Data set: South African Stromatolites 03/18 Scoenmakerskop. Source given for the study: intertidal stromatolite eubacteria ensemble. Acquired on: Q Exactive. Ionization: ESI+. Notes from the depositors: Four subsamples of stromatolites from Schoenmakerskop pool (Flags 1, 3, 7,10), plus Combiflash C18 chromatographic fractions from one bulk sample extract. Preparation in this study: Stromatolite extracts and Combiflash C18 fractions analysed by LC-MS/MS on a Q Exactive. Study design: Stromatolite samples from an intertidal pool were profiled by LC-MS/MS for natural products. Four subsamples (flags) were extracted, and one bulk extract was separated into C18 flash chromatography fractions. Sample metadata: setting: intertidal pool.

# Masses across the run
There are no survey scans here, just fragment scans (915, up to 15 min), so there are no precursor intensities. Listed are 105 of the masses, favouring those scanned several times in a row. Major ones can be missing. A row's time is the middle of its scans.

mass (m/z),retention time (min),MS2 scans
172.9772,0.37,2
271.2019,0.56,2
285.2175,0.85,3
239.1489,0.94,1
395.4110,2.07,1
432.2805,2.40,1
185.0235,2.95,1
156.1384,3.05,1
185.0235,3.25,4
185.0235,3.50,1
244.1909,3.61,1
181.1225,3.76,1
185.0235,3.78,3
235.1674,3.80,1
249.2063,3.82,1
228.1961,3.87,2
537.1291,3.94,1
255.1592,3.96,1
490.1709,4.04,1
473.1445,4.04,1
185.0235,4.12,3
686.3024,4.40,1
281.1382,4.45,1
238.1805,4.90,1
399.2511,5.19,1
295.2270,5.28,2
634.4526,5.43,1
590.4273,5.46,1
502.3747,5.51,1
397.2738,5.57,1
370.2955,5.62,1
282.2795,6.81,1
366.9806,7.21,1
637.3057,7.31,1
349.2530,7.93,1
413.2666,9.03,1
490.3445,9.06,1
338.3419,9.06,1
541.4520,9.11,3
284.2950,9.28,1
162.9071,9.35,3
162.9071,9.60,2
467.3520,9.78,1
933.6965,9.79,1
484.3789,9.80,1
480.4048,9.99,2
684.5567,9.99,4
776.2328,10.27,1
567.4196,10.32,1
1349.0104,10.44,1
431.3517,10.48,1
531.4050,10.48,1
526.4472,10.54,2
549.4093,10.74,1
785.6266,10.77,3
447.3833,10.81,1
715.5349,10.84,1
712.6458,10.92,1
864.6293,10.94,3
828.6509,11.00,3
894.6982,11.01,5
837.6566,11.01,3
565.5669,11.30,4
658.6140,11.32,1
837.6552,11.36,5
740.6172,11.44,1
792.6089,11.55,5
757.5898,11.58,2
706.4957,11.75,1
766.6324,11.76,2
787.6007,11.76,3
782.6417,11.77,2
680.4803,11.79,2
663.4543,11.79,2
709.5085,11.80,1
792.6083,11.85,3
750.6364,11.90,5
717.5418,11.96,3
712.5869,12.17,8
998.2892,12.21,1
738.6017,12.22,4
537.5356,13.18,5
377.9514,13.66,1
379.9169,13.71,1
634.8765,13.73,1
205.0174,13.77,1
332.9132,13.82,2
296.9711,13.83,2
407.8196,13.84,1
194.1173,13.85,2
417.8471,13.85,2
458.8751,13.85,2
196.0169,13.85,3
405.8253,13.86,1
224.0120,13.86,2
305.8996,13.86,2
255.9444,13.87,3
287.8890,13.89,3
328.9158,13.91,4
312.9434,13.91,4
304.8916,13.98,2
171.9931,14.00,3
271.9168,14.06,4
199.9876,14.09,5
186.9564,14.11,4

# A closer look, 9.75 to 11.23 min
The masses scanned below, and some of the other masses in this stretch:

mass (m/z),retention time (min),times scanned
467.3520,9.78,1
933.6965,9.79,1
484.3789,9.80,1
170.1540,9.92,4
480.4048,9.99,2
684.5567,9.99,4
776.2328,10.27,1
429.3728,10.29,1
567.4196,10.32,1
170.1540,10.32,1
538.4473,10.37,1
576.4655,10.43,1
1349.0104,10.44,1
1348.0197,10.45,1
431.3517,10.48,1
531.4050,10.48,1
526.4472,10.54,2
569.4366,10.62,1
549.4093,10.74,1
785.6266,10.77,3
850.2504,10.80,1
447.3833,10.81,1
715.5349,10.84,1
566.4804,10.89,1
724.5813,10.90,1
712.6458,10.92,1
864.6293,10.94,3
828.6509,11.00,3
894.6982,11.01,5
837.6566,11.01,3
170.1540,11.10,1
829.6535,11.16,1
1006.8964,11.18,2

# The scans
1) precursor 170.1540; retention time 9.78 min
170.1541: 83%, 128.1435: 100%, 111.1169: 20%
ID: C10H20NO+; most likely C10H19NO as [M+H]+. No structure assigned.
Assigned peaks: 170.1541: C10H20NO+ precursor | 128.1435: C8H18N+ | 111.1169: C8H15+

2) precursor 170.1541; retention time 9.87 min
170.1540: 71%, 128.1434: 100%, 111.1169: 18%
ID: C10H20NO+; most likely C10H19NO as [M+H]+. No structure assigned.
Possible structures for C10H19NO [M+H]+ (probability): 1-(azonan-1-yl)ethanone, CC(=O)N1CCCCCCCC1 (11%) | not listed (89%)
Assigned peaks: 170.1540: C10H20NO+ precursor | 128.1434: C8H18N+ | 111.1169: C8H15+

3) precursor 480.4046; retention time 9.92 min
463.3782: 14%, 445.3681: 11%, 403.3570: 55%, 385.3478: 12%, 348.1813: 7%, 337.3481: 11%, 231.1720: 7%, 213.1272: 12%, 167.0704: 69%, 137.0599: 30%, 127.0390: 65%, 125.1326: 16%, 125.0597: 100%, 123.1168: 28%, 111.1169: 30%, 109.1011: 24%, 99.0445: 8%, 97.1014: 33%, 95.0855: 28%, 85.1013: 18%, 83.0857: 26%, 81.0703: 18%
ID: C29H54NO4+; most likely C29H50O4 as [M+NH4]+. No structure assigned.
Possible structures for C29H50O4 [M+NH4]+ (probability): Alpha-Tocospiro A, CC(=O)C1(O)C(C)=C(C)C(=O)C12CCC(C)(CCCC(C)CCCC(C)CCCC(C)C)O2 (34%) | not listed (66%)
Assigned peaks: 463.3782: C29H51O4+ | 445.3681: C29H49O3+ | 403.3570: C27H47O2+ | 385.3478: C27H45O+ | 213.1272: C15H17O+ | 167.0704: C9H11O3+ | 137.0599: C8H9O2+ | 127.0390: C6H7O3+ | 125.1326: C9H17+ | 125.0597: C7H9O2+ | 123.1168: C9H15+ | 111.1169: C8H15+ | 109.1011: C8H13+ | 99.0445: C5H7O2+ | 97.1014: C7H13+ | 95.0855: C7H11+ | 85.1013: C6H13+ | 83.0857: C6H11+ | 81.0703: C6H9+

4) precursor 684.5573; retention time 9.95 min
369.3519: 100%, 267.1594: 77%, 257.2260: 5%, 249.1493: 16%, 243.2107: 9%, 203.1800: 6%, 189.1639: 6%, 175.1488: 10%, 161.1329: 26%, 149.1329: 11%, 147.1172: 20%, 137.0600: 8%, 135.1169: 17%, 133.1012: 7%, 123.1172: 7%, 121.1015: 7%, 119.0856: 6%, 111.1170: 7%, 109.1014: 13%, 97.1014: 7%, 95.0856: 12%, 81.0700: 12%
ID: Best ion formula, uncertain: C43H74NO5+.
Assigned peaks: 369.3519: C27H45+ | 267.1594: C15H23O4+ | 257.2260: C19H29+ | 249.1493: C15H21O3+ | 243.2107: C18H27+ | 203.1800: C15H23+ | 189.1639: C14H21+ | 175.1488: C13H19+ | 161.1329: C12H17+ | 149.1329: C11H17+ | 147.1172: C11H15+ | 137.0600: C8H9O2+ | 135.1169: C10H15+ | 133.1012: C10H13+ | 123.1172: C9H15+ | 121.1015: C9H13+ | 119.0856: C9H11+ | 111.1170: C8H15+ | 109.1014: C8H13+ | 97.1014: C7H13+ | 95.0856: C7H11+ | 81.0700: C6H9+

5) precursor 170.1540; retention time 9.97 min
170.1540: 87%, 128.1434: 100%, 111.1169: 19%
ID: C10H20NO+; most likely C10H19NO as [M+H]+. No structure assigned.
Assigned peaks: 170.1540: C10H20NO+ precursor | 128.1434: C8H18N+ | 111.1169: C8H15+

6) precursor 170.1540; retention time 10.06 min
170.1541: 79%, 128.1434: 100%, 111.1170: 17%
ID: C10H20NO+; most likely C10H19NO as [M+H]+. No structure assigned.
Assigned peaks: 170.1541: C10H20NO+ precursor | 128.1434: C8H18N+ | 111.1170: C8H15+

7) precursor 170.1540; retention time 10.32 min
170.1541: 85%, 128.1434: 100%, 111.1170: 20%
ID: C10H20NO+; most likely C10H19NO as [M+H]+. No structure assigned.
Assigned peaks: 170.1541: C10H20NO+ precursor | 128.1434: C8H18N+ | 111.1170: C8H15+

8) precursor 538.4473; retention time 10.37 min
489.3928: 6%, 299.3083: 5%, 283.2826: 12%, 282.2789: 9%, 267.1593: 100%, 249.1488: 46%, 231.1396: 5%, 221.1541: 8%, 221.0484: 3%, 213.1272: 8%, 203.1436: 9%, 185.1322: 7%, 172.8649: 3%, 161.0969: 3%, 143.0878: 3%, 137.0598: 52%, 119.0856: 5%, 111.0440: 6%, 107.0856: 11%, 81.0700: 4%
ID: Best ion formula, uncertain: C32H60NO5+.
Assigned peaks: 489.3928: C31H53O4+ | 282.2789: C18H36NO+ | 267.1593: C15H23O4+ | 249.1488: C15H21O3+ | 221.1541: C14H21O2+ | 213.1272: C15H17O+ | 203.1436: C14H19O+ | 185.1322: C14H17+ | 137.0598: C8H9O2+ | 119.0856: C9H11+ | 111.0440: C6H7O2+ | 107.0856: C8H11+

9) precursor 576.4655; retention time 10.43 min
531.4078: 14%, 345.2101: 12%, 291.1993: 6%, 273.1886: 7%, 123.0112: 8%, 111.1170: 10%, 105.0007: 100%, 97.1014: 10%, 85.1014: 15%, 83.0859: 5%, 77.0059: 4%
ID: C32H66NO5S+; most likely C32H62O5S as [M+NH4]+. No structure assigned. Class: Carboxylic acids and derivatives.
Assigned peaks: 531.4078: C30H59O5S+ | 291.1993: C15H31O3S+ | 273.1886: C15H29O2S+ | 123.0112: C3H7O3S+ | 111.1170: C8H15+ | 105.0007: C3H5O2S+ | 97.1014: C7H13+ | 85.1014: C6H13+ | 83.0859: C6H11+

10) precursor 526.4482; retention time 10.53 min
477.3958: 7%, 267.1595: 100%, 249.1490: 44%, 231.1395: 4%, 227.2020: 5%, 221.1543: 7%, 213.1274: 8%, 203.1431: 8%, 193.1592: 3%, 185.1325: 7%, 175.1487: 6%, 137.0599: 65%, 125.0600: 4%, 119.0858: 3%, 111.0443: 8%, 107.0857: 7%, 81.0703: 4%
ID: C31H60NO5+; most likely C31H56O5 as [M+NH4]+. No structure assigned.
Possible structures for C31H56O5 [M+NH4]+ (probability): bis(2-ethylhexyl) 2-[(E)-10-oxoundec-2-enyl]butanedioate, CCCCC(CC)COC(=O)CC(CC=CCCCCCCC(C)=O)C(=O)OCC(CC)CCCC (18%) | not listed (82%)
Assigned peaks: 267.1595: C15H23O4+ | 249.1490: C15H21O3+ | 221.1543: C14H21O2+ | 213.1274: C15H17O+ | 203.1431: C14H19O+ | 185.1325: C14H17+ | 175.1487: C13H19+ | 137.0599: C8H9O2+ | 125.0600: C7H9O2+ | 111.0443: C6H7O2+ | 107.0857: C8H11+

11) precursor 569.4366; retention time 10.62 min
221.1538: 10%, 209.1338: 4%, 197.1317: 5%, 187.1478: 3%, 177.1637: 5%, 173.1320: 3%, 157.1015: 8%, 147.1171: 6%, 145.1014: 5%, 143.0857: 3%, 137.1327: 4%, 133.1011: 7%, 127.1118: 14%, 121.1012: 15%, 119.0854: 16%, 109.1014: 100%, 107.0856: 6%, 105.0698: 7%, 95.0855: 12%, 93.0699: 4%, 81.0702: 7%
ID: Composition C40H57O2+; not identified further. Class: Prenol lipids.
Assigned peaks: 221.1538: C14H21O2+ | 197.1317: C15H17+ | 177.1637: C13H21+ | 157.1015: C12H13+ | 147.1171: C11H15+ | 145.1014: C11H13+ | 137.1327: C10H17+ | 133.1011: C10H13+ | 127.1118: C8H15O+ | 121.1012: C9H13+ | 119.0854: C9H11+ | 109.1014: C8H13+ | 107.0856: C8H11+ | 105.0698: C8H9+ | 95.0855: C7H11+ | 93.0699: C7H9+ | 81.0702: C6H9+

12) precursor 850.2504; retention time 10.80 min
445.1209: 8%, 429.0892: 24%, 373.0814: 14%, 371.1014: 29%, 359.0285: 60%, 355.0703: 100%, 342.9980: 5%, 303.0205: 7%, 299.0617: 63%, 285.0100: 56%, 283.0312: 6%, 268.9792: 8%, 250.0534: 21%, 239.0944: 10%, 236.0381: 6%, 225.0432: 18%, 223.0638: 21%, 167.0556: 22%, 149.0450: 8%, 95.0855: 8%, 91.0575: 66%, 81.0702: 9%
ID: Likely siloxane background ion.

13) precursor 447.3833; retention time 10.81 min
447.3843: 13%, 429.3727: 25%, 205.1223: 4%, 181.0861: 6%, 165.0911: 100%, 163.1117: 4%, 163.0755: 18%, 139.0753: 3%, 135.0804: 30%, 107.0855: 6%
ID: Composition C29H51O3+; not identified further. Class: Prenol lipids.
Assigned peaks: 447.3843: C29H51O3+ precursor | 429.3727: C29H49O2+ | 181.0861: C10H13O3+ | 165.0911: C10H13O2+ | 163.0755: C10H11O2+ | 135.0804: C9H11O+ | 107.0855: C8H11+

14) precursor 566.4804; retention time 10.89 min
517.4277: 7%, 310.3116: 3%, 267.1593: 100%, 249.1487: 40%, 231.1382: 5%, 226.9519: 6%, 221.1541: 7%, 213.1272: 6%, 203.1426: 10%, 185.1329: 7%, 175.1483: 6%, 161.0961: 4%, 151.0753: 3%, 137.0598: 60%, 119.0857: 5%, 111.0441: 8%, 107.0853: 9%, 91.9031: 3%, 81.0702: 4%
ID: Best ion formula, uncertain: C34H64NO5+. This scan alone may not settle the call.
Assigned peaks: 267.1593: C15H23O4+ | 249.1487: C15H21O3+ | 231.1382: C15H19O2+ | 221.1541: C14H21O2+ | 213.1272: C15H17O+ | 203.1426: C14H19O+ | 185.1329: C14H17+ | 175.1483: C13H19+ | 137.0598: C8H9O2+ | 119.0857: C9H11+ | 111.0441: C6H7O2+ | 107.0853: C8H11+

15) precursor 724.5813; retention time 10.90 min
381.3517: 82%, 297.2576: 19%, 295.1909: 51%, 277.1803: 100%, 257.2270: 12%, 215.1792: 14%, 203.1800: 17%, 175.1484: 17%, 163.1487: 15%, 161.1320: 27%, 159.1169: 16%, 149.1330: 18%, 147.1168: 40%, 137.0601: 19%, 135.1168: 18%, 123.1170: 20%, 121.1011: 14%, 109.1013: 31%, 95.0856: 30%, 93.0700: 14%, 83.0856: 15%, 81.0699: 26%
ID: Low-mass fragments fit 163.1487 C12H19+, 159.1169 C12H15+, 149.1330 C11H17+, 147.1168 C11H15+, 137.0601 C8H9O2+, 135.1168 C10H15+, 123.1170 C9H15+, 121.1011 C9H13+, 109.1013 C8H13+, 95.0856 C7H11+, 93.0700 C7H9+, 83.0856 C6H11+, 81.0699 C6H9+. No confident formula. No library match.

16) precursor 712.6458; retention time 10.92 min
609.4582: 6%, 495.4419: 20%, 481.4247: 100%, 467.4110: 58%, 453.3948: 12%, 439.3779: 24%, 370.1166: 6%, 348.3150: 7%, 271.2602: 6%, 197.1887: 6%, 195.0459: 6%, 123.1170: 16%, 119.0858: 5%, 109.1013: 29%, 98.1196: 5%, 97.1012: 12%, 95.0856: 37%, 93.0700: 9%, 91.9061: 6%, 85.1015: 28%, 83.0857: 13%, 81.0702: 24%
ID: triacylglycerol; TG 40:0; C43H82O6; [M+NH4]+. Sum composition; the individual chains are not resolved.
Assigned peaks: 495.4419: C31H59O4+ | 481.4247: C30H57O4+ | 467.4110: C29H55O4+ | 453.3948: C28H53O4+ | 439.3779: C27H51O4+ | 123.1170: C9H15+ | 119.0858: C9H11+ | 109.1013: C8H13+ | 97.1012: C7H13+ | 95.0856: C7H11+ | 93.0700: C7H9+ | 85.1015: C6H13+ | 83.0857: C6H11+ | 81.0702: C6H9+

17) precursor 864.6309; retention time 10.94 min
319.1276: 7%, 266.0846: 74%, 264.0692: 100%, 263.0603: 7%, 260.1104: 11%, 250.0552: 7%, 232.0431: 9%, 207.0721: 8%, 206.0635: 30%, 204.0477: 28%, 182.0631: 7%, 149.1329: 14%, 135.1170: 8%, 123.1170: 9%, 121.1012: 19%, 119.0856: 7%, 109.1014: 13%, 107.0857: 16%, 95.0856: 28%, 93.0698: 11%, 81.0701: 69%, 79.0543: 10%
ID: Low-mass fragments fit 149.1329 C11H17+, 135.1170 C10H15+, 123.1170 C9H15+, 121.1012 C9H13+, 119.0856 C9H11+, 109.1014 C8H13+, 107.0857 C8H11+, 95.0856 C7H11+, 93.0698 C7H9+, 81.0701 C6H9+, 79.0543 C6H7+. No confident formula. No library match.

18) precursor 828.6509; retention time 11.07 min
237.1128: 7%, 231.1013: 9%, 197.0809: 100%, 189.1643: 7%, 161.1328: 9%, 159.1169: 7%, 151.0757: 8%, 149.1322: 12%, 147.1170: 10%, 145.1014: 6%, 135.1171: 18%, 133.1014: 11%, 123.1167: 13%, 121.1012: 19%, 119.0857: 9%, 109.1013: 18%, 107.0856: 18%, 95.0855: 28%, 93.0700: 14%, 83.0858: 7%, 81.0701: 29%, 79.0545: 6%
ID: Best ion formula, uncertain: C54H86NO5+.
Assigned peaks: 237.1128: C13H17O4+ | 231.1013: C14H15O3+ | 197.0809: C10H13O4+ | 189.1643: C14H21+ | 161.1328: C12H17+ | 159.1169: C12H15+ | 151.0757: C9H11O2+ | 149.1322: C11H17+ | 147.1170: C11H15+ | 145.1014: C11H13+ | 135.1171: C10H15+ | 133.1014: C10H13+ | 123.1167: C9H15+ | 121.1012: C9H13+ | 119.0857: C9H11+ | 109.1013: C8H13+ | 107.0856: C8H11+ | 95.0855: C7H11+ | 93.0700: C7H9+ | 83.0858: C6H11+ | 81.0701: C6H9+ | 79.0545: C6H7+

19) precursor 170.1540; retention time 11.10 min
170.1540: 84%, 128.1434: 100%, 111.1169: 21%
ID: C10H20NO+; most likely C10H19NO as [M+H]+. No structure assigned.
Assigned peaks: 170.1540: C10H20NO+ precursor | 128.1434: C8H18N+ | 111.1169: C8H15+

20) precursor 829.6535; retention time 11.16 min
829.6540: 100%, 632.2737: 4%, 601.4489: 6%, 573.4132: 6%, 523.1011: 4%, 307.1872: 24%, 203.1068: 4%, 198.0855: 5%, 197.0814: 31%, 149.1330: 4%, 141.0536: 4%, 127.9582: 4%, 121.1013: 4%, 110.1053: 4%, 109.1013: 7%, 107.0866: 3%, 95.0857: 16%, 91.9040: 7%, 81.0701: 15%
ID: Best ion formula, uncertain: C54H86NO5+. What was isolated is the M+1 isotope of that ion.

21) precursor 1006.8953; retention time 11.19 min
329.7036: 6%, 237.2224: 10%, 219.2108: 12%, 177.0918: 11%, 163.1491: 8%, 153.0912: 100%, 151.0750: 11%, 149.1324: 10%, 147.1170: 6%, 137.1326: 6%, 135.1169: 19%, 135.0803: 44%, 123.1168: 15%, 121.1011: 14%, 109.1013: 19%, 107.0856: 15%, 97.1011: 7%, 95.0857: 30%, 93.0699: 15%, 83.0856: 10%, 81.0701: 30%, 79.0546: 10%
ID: Low-mass fragments fit 153.0912 C9H13O2+, 149.1324 C11H17+, 147.1170 C11H15+, 137.1326 C10H17+, 135.1169 C10H15+, 135.0803 C9H11O+, 123.1168 C9H15+, 121.1011 C9H13+, 109.1013 C8H13+, 107.0856 C8H11+, 97.1011 C7H13+, 95.0857 C7H11+, 93.0699 C7H9+, 83.0856 C6H11+, 81.0701 C6H9+, 79.0546 C6H7+. No confident formula. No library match.

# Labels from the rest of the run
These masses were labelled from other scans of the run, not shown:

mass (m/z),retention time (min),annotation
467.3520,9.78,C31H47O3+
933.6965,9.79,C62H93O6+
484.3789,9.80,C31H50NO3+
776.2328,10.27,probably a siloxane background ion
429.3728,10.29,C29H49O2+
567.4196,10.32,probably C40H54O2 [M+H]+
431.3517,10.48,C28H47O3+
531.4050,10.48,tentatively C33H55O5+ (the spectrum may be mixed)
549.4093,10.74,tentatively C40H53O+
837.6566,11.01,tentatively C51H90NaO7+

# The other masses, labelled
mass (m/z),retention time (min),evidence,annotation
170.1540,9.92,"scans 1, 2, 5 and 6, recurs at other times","probably C10H19NO [M+H]+ (perhaps background, or a peak's tail)"
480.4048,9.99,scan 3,probably C29H50O4 [M+NH4]+
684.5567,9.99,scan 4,tentatively C43H74NO5+
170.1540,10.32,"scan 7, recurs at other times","probably C10H19NO [M+H]+ (perhaps background, or a peak's tail)"
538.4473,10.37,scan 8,tentatively C32H60NO5+
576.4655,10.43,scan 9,probably C32H62O5S [M+NH4]+
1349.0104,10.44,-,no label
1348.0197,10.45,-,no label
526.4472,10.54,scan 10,probably C31H56O5 [M+NH4]+
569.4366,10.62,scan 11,C40H57O2+
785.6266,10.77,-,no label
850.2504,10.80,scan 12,probably a siloxane background ion
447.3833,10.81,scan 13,C29H51O3+
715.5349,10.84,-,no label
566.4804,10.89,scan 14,tentatively C34H64NO5+
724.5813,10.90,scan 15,no label
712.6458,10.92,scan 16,"TG 40:0, C43H82O6 [M+NH4]+"
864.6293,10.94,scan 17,no label
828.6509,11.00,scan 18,tentatively C54H86NO5+
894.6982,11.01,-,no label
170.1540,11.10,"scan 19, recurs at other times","probably C10H19NO [M+H]+ (perhaps background, or a peak's tail)"
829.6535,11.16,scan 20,perhaps an isotope peak of C54H86NO5+
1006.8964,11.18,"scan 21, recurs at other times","no label (perhaps background, or a peak's tail)"